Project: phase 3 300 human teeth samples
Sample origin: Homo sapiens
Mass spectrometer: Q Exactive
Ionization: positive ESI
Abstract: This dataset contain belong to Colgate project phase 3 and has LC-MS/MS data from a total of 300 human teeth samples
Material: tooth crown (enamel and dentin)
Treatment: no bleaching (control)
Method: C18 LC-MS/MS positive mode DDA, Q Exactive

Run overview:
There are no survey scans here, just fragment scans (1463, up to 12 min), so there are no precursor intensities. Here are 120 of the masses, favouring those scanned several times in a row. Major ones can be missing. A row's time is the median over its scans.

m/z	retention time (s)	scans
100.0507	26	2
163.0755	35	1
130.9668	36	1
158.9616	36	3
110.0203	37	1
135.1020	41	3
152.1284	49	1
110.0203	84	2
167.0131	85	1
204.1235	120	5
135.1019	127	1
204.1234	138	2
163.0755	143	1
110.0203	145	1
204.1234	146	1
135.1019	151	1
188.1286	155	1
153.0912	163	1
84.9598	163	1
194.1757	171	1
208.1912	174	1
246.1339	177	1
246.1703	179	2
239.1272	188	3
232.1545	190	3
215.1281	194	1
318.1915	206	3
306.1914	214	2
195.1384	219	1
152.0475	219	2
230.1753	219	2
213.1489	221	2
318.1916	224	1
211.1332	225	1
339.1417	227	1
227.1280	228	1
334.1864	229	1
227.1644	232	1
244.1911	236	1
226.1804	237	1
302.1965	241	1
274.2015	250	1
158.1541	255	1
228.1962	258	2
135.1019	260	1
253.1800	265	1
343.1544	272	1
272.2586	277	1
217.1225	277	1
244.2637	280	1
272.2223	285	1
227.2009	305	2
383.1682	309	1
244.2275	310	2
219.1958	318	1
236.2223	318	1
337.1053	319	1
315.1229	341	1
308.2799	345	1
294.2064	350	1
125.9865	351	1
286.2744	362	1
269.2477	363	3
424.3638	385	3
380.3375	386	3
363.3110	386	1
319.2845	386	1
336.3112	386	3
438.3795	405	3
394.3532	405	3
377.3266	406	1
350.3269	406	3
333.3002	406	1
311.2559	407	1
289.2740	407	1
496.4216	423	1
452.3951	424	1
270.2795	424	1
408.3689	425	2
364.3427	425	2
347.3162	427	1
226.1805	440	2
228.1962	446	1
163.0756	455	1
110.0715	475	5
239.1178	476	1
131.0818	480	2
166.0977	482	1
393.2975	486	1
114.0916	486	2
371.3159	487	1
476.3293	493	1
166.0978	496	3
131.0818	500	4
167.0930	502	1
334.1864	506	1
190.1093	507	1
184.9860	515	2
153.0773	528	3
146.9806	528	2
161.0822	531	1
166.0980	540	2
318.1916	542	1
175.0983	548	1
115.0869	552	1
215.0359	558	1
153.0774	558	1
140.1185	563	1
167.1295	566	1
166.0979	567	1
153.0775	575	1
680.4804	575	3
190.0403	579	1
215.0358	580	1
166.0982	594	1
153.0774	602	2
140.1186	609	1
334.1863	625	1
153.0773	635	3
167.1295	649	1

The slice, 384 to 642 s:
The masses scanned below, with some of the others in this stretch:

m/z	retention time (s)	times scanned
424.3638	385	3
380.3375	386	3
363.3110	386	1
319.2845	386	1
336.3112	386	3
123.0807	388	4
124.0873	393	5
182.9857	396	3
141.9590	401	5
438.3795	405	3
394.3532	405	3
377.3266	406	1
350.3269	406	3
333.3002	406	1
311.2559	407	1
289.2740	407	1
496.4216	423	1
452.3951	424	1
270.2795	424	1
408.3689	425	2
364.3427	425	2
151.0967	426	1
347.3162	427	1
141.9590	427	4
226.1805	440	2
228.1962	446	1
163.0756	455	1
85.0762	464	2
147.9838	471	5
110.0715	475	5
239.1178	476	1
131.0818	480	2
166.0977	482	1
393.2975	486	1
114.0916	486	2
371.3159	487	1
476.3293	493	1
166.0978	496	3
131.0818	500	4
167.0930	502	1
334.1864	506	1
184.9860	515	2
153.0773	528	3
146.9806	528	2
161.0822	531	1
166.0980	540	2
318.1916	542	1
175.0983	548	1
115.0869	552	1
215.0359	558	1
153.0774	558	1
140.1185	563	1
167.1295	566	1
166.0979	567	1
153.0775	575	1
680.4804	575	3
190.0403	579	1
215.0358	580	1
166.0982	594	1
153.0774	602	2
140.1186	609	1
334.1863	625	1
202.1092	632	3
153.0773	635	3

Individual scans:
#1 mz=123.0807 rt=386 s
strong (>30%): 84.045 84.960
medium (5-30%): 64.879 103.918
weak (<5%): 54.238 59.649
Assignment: The ion is C8H11O+. Possibly formed in the source. Much of the strong signal is not assigned to this ion.

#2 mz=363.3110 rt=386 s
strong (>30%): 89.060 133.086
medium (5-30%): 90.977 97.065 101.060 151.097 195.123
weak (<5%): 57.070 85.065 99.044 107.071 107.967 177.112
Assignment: Tentatively 3,6,9,12-Tetraoxatetracosan-1-ol, CCCCCCCCCCCCOCCOCCOCCOCCO or a related isomer (C20H42O5, [M+H]+). Likely class: Organooxygen compounds.
Assigned peaks: 195.123 C8H19O5+; 151.097 C6H15O4+; 107.071 C4H11O3+; 101.060 C5H9O2+; 99.044 C5H7O2+; 97.065 C6H9O+; 85.065 C5H9O+; 57.070 C4H9+

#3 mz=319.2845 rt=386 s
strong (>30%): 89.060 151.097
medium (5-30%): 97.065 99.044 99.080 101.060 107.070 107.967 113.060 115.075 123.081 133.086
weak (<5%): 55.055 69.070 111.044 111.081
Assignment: Tentatively Triethylene Glycol Monododecyl Ether, CCCCCCCCCCCCOCCOCCOCCO or a related isomer (C18H38O4, [M+H]+). Likely class: Organooxygen compounds.
Assigned peaks: 151.097 C6H15O4+; 123.081 C8H11O+; 115.075 C6H11O2+; 113.060 C6H9O2+; 111.081 C7H11O+; 107.070 C4H11O3+; 101.060 C5H9O2+; 99.080 C6H11O+; 99.044 C5H7O2+; 97.065 C6H9O+; 69.070 C5H9+; 55.055 C4H7+

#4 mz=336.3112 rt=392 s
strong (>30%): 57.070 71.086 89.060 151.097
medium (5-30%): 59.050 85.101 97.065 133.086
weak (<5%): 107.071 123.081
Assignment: Elutes with scan 3, and the two masses fit one molecule, C18H38O4, as [M+H]+ there and [M+NH4]+ here. Likely Triethylene Glycol Monododecyl Ether, CCCCCCCCCCCCOCCOCCOCCO or a close isomer (C18H38O4, [M+NH4]+). Likely class: Organooxygen compounds.
Assigned peaks: 151.097 C6H15O4+; 123.081 C8H11O+; 107.071 C4H11O3+; 97.065 C6H9O+; 85.101 C6H13+; 71.086 C5H11+; 59.050 C3H7O+; 57.070 C4H9+

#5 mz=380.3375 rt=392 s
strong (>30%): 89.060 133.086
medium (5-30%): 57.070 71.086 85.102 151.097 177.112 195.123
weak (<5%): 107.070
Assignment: Comes out with scan 2, and the two masses fit one molecule, C20H42O5, as [M+H]+ there and [M+NH4]+ here. Likely 3,6,9,12-Tetraoxatetracosan-1-ol, CCCCCCCCCCCCOCCOCCOCCOCCO or a close isomer (C20H42O5, [M+NH4]+).
Assigned peaks: 195.123 C8H19O5+; 151.097 C6H15O4+; 107.070 C4H11O3+; 85.102 C6H13+; 71.086 C5H11+; 57.070 C4H9+

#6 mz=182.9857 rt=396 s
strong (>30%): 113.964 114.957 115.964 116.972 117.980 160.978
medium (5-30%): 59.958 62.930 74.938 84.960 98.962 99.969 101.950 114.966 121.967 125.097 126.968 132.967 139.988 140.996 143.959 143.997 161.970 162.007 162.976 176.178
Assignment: Reads as inorganic or metal-containing ion.

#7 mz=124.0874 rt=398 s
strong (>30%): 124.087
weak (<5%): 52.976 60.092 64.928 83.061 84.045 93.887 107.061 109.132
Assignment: The ion is C6H10N3+. A better scan would help confirm this.

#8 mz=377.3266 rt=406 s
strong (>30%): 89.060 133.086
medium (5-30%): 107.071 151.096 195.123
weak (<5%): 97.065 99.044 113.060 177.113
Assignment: Tentatively 2-[2-[2-(2-tridecoxyethoxy)ethoxy]ethoxy]ethanol, CCCCCCCCCCCCCOCCOCCOCCOCCO or a related isomer (C21H44O5, [M+H]+). Likely class: Organooxygen compounds.
Chance of each structure for C21H44O5 [M+H]+: 42% 2-[2-[2-(2-tridecoxyethoxy)ethoxy]ethoxy]ethanol, CCCCCCCCCCCCCOCCOCCOCCOCCO; 58% other
Assigned peaks: 195.123 C8H19O5+; 151.096 C6H15O4+; 113.060 C6H9O2+; 107.071 C4H11O3+; 99.044 C5H7O2+; 97.065 C6H9O+

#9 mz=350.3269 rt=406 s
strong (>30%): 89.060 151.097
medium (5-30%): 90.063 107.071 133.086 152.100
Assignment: Tentatively 2-[2-(2-tridecoxyethoxy)ethoxy]ethanol, CCCCCCCCCCCCCOCCOCCOCCO or a related isomer (C19H40O4, [M+NH4]+). Likely class: Organooxygen compounds.
Assigned peaks: 151.097 C6H15O4+; 107.071 C4H11O3+

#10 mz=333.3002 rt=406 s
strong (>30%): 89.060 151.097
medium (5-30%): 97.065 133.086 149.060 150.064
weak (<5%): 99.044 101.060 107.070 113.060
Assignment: Appears at about the same time as scan 9, and together they fit one molecule, C19H40O4, as [M+NH4]+ there and [M+H]+ here. Tentatively 2-[2-(2-tridecoxyethoxy)ethoxy]ethanol, CCCCCCCCCCCCCOCCOCCOCCO or a related isomer (C19H40O4, [M+H]+). Likely class: Organooxygen compounds.
Assigned peaks: 151.097 C6H15O4+; 113.060 C6H9O2+; 107.070 C4H11O3+; 101.060 C5H9O2+; 99.044 C5H7O2+; 97.065 C6H9O+

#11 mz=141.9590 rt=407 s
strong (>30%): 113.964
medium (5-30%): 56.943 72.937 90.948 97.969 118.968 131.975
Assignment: Reads as inorganic or metal-containing ion.

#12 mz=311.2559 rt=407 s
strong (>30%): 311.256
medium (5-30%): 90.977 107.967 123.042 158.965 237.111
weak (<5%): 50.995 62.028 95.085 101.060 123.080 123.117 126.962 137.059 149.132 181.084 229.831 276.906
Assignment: The ion is C17H36NaO3+. This ion alone may not settle the call.

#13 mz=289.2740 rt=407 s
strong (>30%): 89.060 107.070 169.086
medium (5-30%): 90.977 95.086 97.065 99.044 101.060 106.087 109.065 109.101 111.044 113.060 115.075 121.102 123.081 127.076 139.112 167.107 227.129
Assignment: Ion C17H37O3+, likely [M+H]+ of C17H36O3; structure open. Likely class: Organooxygen compounds. A better scan would help confirm this.
Chance of each structure for C17H36O3 [M+H]+: 40% 2-(2-tridecoxyethoxy)ethanol, CCCCCCCCCCCCCOCCOCCO; 60% other
Assigned peaks: 139.112 C9H15O+; 121.102 C9H13+; 115.075 C6H11O2+; 109.101 C8H13+; 107.070 C4H11O3+; 101.060 C5H9O2+; 97.065 C6H9O+; 95.086 C7H11+

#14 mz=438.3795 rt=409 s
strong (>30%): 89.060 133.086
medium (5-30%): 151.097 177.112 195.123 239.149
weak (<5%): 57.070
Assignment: Ion C23H52NO6+, likely [M+NH4]+ of C23H48O6; structure open.
Chance of each structure for C23H48O6 [M+NH4]+: 13% 2-[2-[2-[2-(2-tridecoxyethoxy)ethoxy]ethoxy]ethoxy]ethanol, CCCCCCCCCCCCCOCCOCCOCCOCCOCCO; 8% CCCCCCCCCCCC(C)OCCOCCOCCOCCOCCO (in silico); 3% CCCCCCCC(CCCCC)OCCOCCOCCOCCOCCO; 76% other
Assigned peaks: 239.149 C10H23O6+; 195.123 C8H19O5+; 151.097 C6H15O4+; 57.070 C4H9+

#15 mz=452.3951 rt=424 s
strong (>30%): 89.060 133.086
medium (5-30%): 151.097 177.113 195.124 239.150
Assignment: Likely CCCCCCCCCCCCCCOCCOCCOCCOCCOCCO or a close isomer (C24H50O6, [M+NH4]+). Likely class: Organooxygen compounds.
Assigned peaks: 239.150 C10H23O6+; 195.124 C8H19O5+; 151.097 C6H15O4+

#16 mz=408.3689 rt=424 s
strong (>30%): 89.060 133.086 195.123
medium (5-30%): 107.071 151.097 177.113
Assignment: Tentatively 2-[2-[2-(2-tetradecoxyethoxy)ethoxy]ethoxy]ethanol, CCCCCCCCCCCCCCOCCOCCOCCOCCO or a related isomer (C22H46O5, [M+NH4]+). Likely class: Organooxygen compounds.
Assigned peaks: 195.123 C8H19O5+; 151.097 C6H15O4+; 107.071 C4H11O3+

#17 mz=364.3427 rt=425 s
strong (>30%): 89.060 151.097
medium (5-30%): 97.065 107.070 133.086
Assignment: Tentatively 2-[2-(2-tetradecoxyethoxy)ethoxy]ethanol, CCCCCCCCCCCCCCOCCOCCOCCO or a related isomer (C20H42O4, [M+NH4]+).
Assigned peaks: 151.097 C6H15O4+; 107.070 C4H11O3+; 97.065 C6H9O+

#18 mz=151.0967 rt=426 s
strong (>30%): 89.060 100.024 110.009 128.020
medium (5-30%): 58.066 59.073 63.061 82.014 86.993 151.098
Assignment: Likely Triethylene glycol, OCCOCCOCCO (C6H14O4, [M+H]+). Much of the strong signal is not assigned to this ion.

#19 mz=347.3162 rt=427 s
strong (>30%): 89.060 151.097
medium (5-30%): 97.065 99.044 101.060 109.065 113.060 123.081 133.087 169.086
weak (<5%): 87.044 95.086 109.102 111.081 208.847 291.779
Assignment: Appears at about the same time as scan 17, and the two masses fit one molecule, C20H42O4, as [M+NH4]+ there and [M+H]+ here. Tentatively 2-[2-(2-tetradecoxyethoxy)ethoxy]ethanol, CCCCCCCCCCCCCCOCCOCCOCCO or a related isomer (C20H42O4, [M+H]+). Likely class: Organooxygen compounds.
Assigned peaks: 151.097 C6H15O4+; 123.081 C8H11O+; 113.060 C6H9O2+; 111.081 C7H11O+; 109.102 C8H13+; 109.065 C7H9O+; 101.060 C5H9O2+; 99.044 C5H7O2+; 97.065 C6H9O+; 95.086 C7H11+; 87.044 C4H7O2+

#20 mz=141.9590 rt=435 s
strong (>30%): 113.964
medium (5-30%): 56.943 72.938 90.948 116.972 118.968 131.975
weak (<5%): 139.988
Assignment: Reads as inorganic or metal-containing ion.

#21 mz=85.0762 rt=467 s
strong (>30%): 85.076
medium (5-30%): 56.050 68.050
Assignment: Ion C4H9N2+, likely [M+H]+ of C4H8N2; structure open. A better scan would help confirm this.
Chance of each structure for C4H8N2 [M+H]+: 9% (2-iminocyclopropyl)methanamine, N=C1CC1CN; 5% 3-(aminomethyl)cyclopropen-1-amine, NCC1C=C1N; 3% N'-prop-2-ynylmethanediamine, C#CCNCN; 83% other
Assigned peaks: 85.076 precursor; 68.050 C4H6N+ (loss of NH3); 56.050 C3H6N+ (loss of CH3N)

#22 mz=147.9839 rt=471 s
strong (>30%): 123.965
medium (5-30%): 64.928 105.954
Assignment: Reads as inorganic or metal-containing ion.

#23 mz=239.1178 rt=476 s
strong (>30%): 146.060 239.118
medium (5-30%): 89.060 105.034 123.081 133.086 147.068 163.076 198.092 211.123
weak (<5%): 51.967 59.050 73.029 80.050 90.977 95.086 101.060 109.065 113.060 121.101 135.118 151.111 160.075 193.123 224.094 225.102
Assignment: Ion C15H15N2O+, likely [M+H]+ of C15H14N2O; structure open. A better scan would help confirm this.
Chance of each structure for C15H14N2O [M+H]+: 8% 1-methyl-3-(pyridin-4-ylmethyl)-3H-indol-2-one, CN1C(=O)C(Cc2ccncc2)c2ccccc21; 3% 1-methyl-3-(pyridin-3-ylmethyl)-3H-indol-2-one, CN1C(=O)C(Cc2cccnc2)c2ccccc21; 89% other
Assigned peaks: 239.118 precursor; 225.102 C14H13N2O+ (loss of CH2); 224.094 C14H12N2O+•; 211.123 C14H15N2+ (loss of CO); 198.092 C13H12NO+ (loss of C2H3N); 160.075 C10H10NO+ (loss of C5H5N); 147.068 C9H9NO+•; 146.060 C9H8NO+ (loss of C6H7N); 123.081 C8H11O+; 109.065 C7H9O+; 105.034 C7H5O+; 95.086 C7H11+; 80.050 C5H6N+; 59.050 C3H7O+

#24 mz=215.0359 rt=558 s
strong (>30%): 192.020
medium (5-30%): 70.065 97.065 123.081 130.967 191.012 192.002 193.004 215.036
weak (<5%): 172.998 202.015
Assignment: Probably not a sample metabolite as such: iron adduct ion, FeC6H13N3O2+.

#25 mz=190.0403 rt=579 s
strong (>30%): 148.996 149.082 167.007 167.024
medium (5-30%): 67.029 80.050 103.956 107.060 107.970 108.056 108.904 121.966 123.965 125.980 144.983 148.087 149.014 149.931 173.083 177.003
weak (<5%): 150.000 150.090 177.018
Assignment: By mass alone: 67.029 C3H3N2+. No formula scored well. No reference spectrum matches.

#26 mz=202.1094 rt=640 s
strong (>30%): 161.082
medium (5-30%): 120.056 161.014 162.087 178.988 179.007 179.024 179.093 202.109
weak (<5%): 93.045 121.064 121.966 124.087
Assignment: Best ion formula, uncertain: C10H12N5+. A better scan would help confirm this.
Assigned peaks: 202.109 precursor; 161.082 C8H9N4+ (loss of C2H3N); 124.087 C6H10N3+ (loss of C4H2N2); 120.056 C6H6N3+ (loss of C4H6N2); 93.045 C5H5N2+

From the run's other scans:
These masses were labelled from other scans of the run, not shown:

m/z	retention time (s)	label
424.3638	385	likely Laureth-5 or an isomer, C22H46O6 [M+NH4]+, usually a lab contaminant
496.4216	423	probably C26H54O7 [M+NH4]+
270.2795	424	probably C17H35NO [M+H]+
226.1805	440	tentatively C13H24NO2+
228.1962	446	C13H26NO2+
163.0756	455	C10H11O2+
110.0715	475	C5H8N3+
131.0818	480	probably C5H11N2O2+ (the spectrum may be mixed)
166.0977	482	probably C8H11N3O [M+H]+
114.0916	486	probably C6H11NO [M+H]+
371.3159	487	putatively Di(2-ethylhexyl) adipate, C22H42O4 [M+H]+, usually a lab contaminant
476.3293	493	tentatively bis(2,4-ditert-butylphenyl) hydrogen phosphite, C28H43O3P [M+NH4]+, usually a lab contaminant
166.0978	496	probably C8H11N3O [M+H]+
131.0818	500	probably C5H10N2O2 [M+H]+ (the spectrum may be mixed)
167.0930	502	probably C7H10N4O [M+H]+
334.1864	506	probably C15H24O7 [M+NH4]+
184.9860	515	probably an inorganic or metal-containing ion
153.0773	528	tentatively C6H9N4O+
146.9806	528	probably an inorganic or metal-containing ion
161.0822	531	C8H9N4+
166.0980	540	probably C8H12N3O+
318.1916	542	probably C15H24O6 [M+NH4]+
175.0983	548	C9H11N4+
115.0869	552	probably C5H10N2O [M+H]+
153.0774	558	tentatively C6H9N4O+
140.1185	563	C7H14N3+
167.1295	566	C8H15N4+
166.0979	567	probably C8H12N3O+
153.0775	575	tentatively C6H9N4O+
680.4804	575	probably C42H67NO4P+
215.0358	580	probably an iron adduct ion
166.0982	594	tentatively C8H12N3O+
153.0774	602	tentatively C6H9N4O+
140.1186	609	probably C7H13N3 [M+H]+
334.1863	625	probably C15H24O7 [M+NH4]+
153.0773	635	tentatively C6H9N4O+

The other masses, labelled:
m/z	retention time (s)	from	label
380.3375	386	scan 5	likely 3,6,9,12-Tetraoxatetracosan-1-ol or an isomer, C20H42O5 [M+NH4]+, usually a lab contaminant
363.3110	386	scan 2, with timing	probably [M+H]+ of the molecule that gives 380.3375 (likely 3,6,9,12-Tetraoxatetracosan-1-ol or an isomer), usually a lab contaminant
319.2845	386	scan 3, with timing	probably [M+H]+ of the molecule that gives 336.3112 (likely Triethylene Glycol Monododecyl Ether or an isomer), usually a lab contaminant
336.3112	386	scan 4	likely Triethylene Glycol Monododecyl Ether or an isomer, C18H38O4 [M+NH4]+, usually a lab contaminant
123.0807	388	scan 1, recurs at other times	probably C8H11O+ (the spectrum may be mixed) (perhaps background, or a peak's tail)
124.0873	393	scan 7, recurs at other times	probably C6H10N3+ (perhaps background, or a peak's tail)
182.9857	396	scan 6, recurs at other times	probably an inorganic or metal-containing ion (perhaps background, or a peak's tail)
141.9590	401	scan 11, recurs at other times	probably an inorganic or metal-containing ion (perhaps background, or a peak's tail)
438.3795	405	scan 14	probably C23H48O6 [M+NH4]+
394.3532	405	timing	probably [M+NH4]+ of the molecule that gives 377.3266 (C21H44O5), usually a lab contaminant
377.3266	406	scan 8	tentatively 2-[2-[2-(2-tridecoxyethoxy)ethoxy]ethoxy]ethanol or an isomer, C21H44O5 [M+H]+, usually a lab contaminant
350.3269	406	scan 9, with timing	probably [M+NH4]+ of the molecule that gives 333.3002 (tentatively 2-[2-(2-tridecoxyethoxy)ethoxy]ethanol or an isomer), usually a lab contaminant
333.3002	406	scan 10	tentatively 2-[2-(2-tridecoxyethoxy)ethoxy]ethanol or an isomer, C19H40O4 [M+H]+, usually a lab contaminant
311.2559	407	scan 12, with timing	probably [M+Na]+ of the molecule that gives 289.2740 (C17H36O3)
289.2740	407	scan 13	probably C17H36O3 [M+H]+
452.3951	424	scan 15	likely CCCCCCCCCCCCCCOCCOCCOCCOCCOCCO or an isomer, C24H50O6 [M+NH4]+, usually a lab contaminant
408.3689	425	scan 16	tentatively 2-[2-[2-(2-tetradecoxyethoxy)ethoxy]ethoxy]ethanol or an isomer, C22H46O5 [M+NH4]+, usually a lab contaminant
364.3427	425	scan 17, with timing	probably [M+NH4]+ of the molecule that gives 347.3162 (tentatively 2-[2-(2-tetradecoxyethoxy)ethoxy]ethanol or an isomer), usually a lab contaminant
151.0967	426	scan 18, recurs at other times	likely Triethylene glycol, C6H14O4 [M+H]+ (the spectrum may be mixed), usually a lab contaminant (perhaps background, or a peak's tail)
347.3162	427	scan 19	tentatively 2-[2-(2-tetradecoxyethoxy)ethoxy]ethanol or an isomer, C20H42O4 [M+H]+, usually a lab contaminant
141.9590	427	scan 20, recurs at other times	probably an inorganic or metal-containing ion (perhaps background, or a peak's tail)
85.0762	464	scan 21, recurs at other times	probably C4H8N2 [M+H]+ (perhaps background, or a peak's tail)
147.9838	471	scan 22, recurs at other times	probably an inorganic or metal-containing ion (perhaps background, or a peak's tail)
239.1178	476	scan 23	probably C15H14N2O [M+H]+
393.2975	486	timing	probably [M+Na]+ of the molecule that gives 371.3159 (putatively Di(2-ethylhexyl) adipate), usually a lab contaminant
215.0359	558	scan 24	probably an iron adduct ion
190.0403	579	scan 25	not assigned
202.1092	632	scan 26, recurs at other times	tentatively C10H12N5+ (perhaps background, or a peak's tail)

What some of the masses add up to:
- At 386 s, 2 masses probably come from one molecule, likely 3,6,9,12-Tetraoxatetracosan-1-ol or an isomer (C20H42O5), usually a lab contaminant: 380.3375 [M+NH4]+ and 363.3110 [M+H]+.
- At 386 s, 2 masses probably come from one molecule, likely Triethylene Glycol Monododecyl Ether or an isomer (C18H38O4), usually a lab contaminant: 336.3112 [M+NH4]+ and 319.2845 [M+H]+.
- At 406 s, 2 masses probably come from one molecule, tentatively 2-[2-[2-(2-tridecoxyethoxy)ethoxy]ethoxy]ethanol or an isomer (C21H44O5), usually a lab contaminant: 377.3266 [M+H]+ and 394.3532 [M+NH4]+.
- At 406 s, 2 masses probably come from one molecule, tentatively 2-[2-(2-tridecoxyethoxy)ethoxy]ethanol or an isomer (C19H40O4), usually a lab contaminant: 333.3002 [M+H]+ and 350.3269 [M+NH4]+.
- At 407 s, 2 masses probably come from one molecule, C17H36O3: 289.2740 [M+H]+ and 311.2559 [M+Na]+.
- At 427 s, 2 masses probably come from one molecule, tentatively 2-[2-(2-tetradecoxyethoxy)ethoxy]ethanol or an isomer (C20H42O4), usually a lab contaminant: 347.3162 [M+H]+ and 364.3427 [M+NH4]+.
- At 487 s, 2 masses probably come from one molecule, putatively Di(2-ethylhexyl) adipate (C22H42O4), usually a lab contaminant: 371.3159 [M+H]+ and 393.2975 [M+Na]+.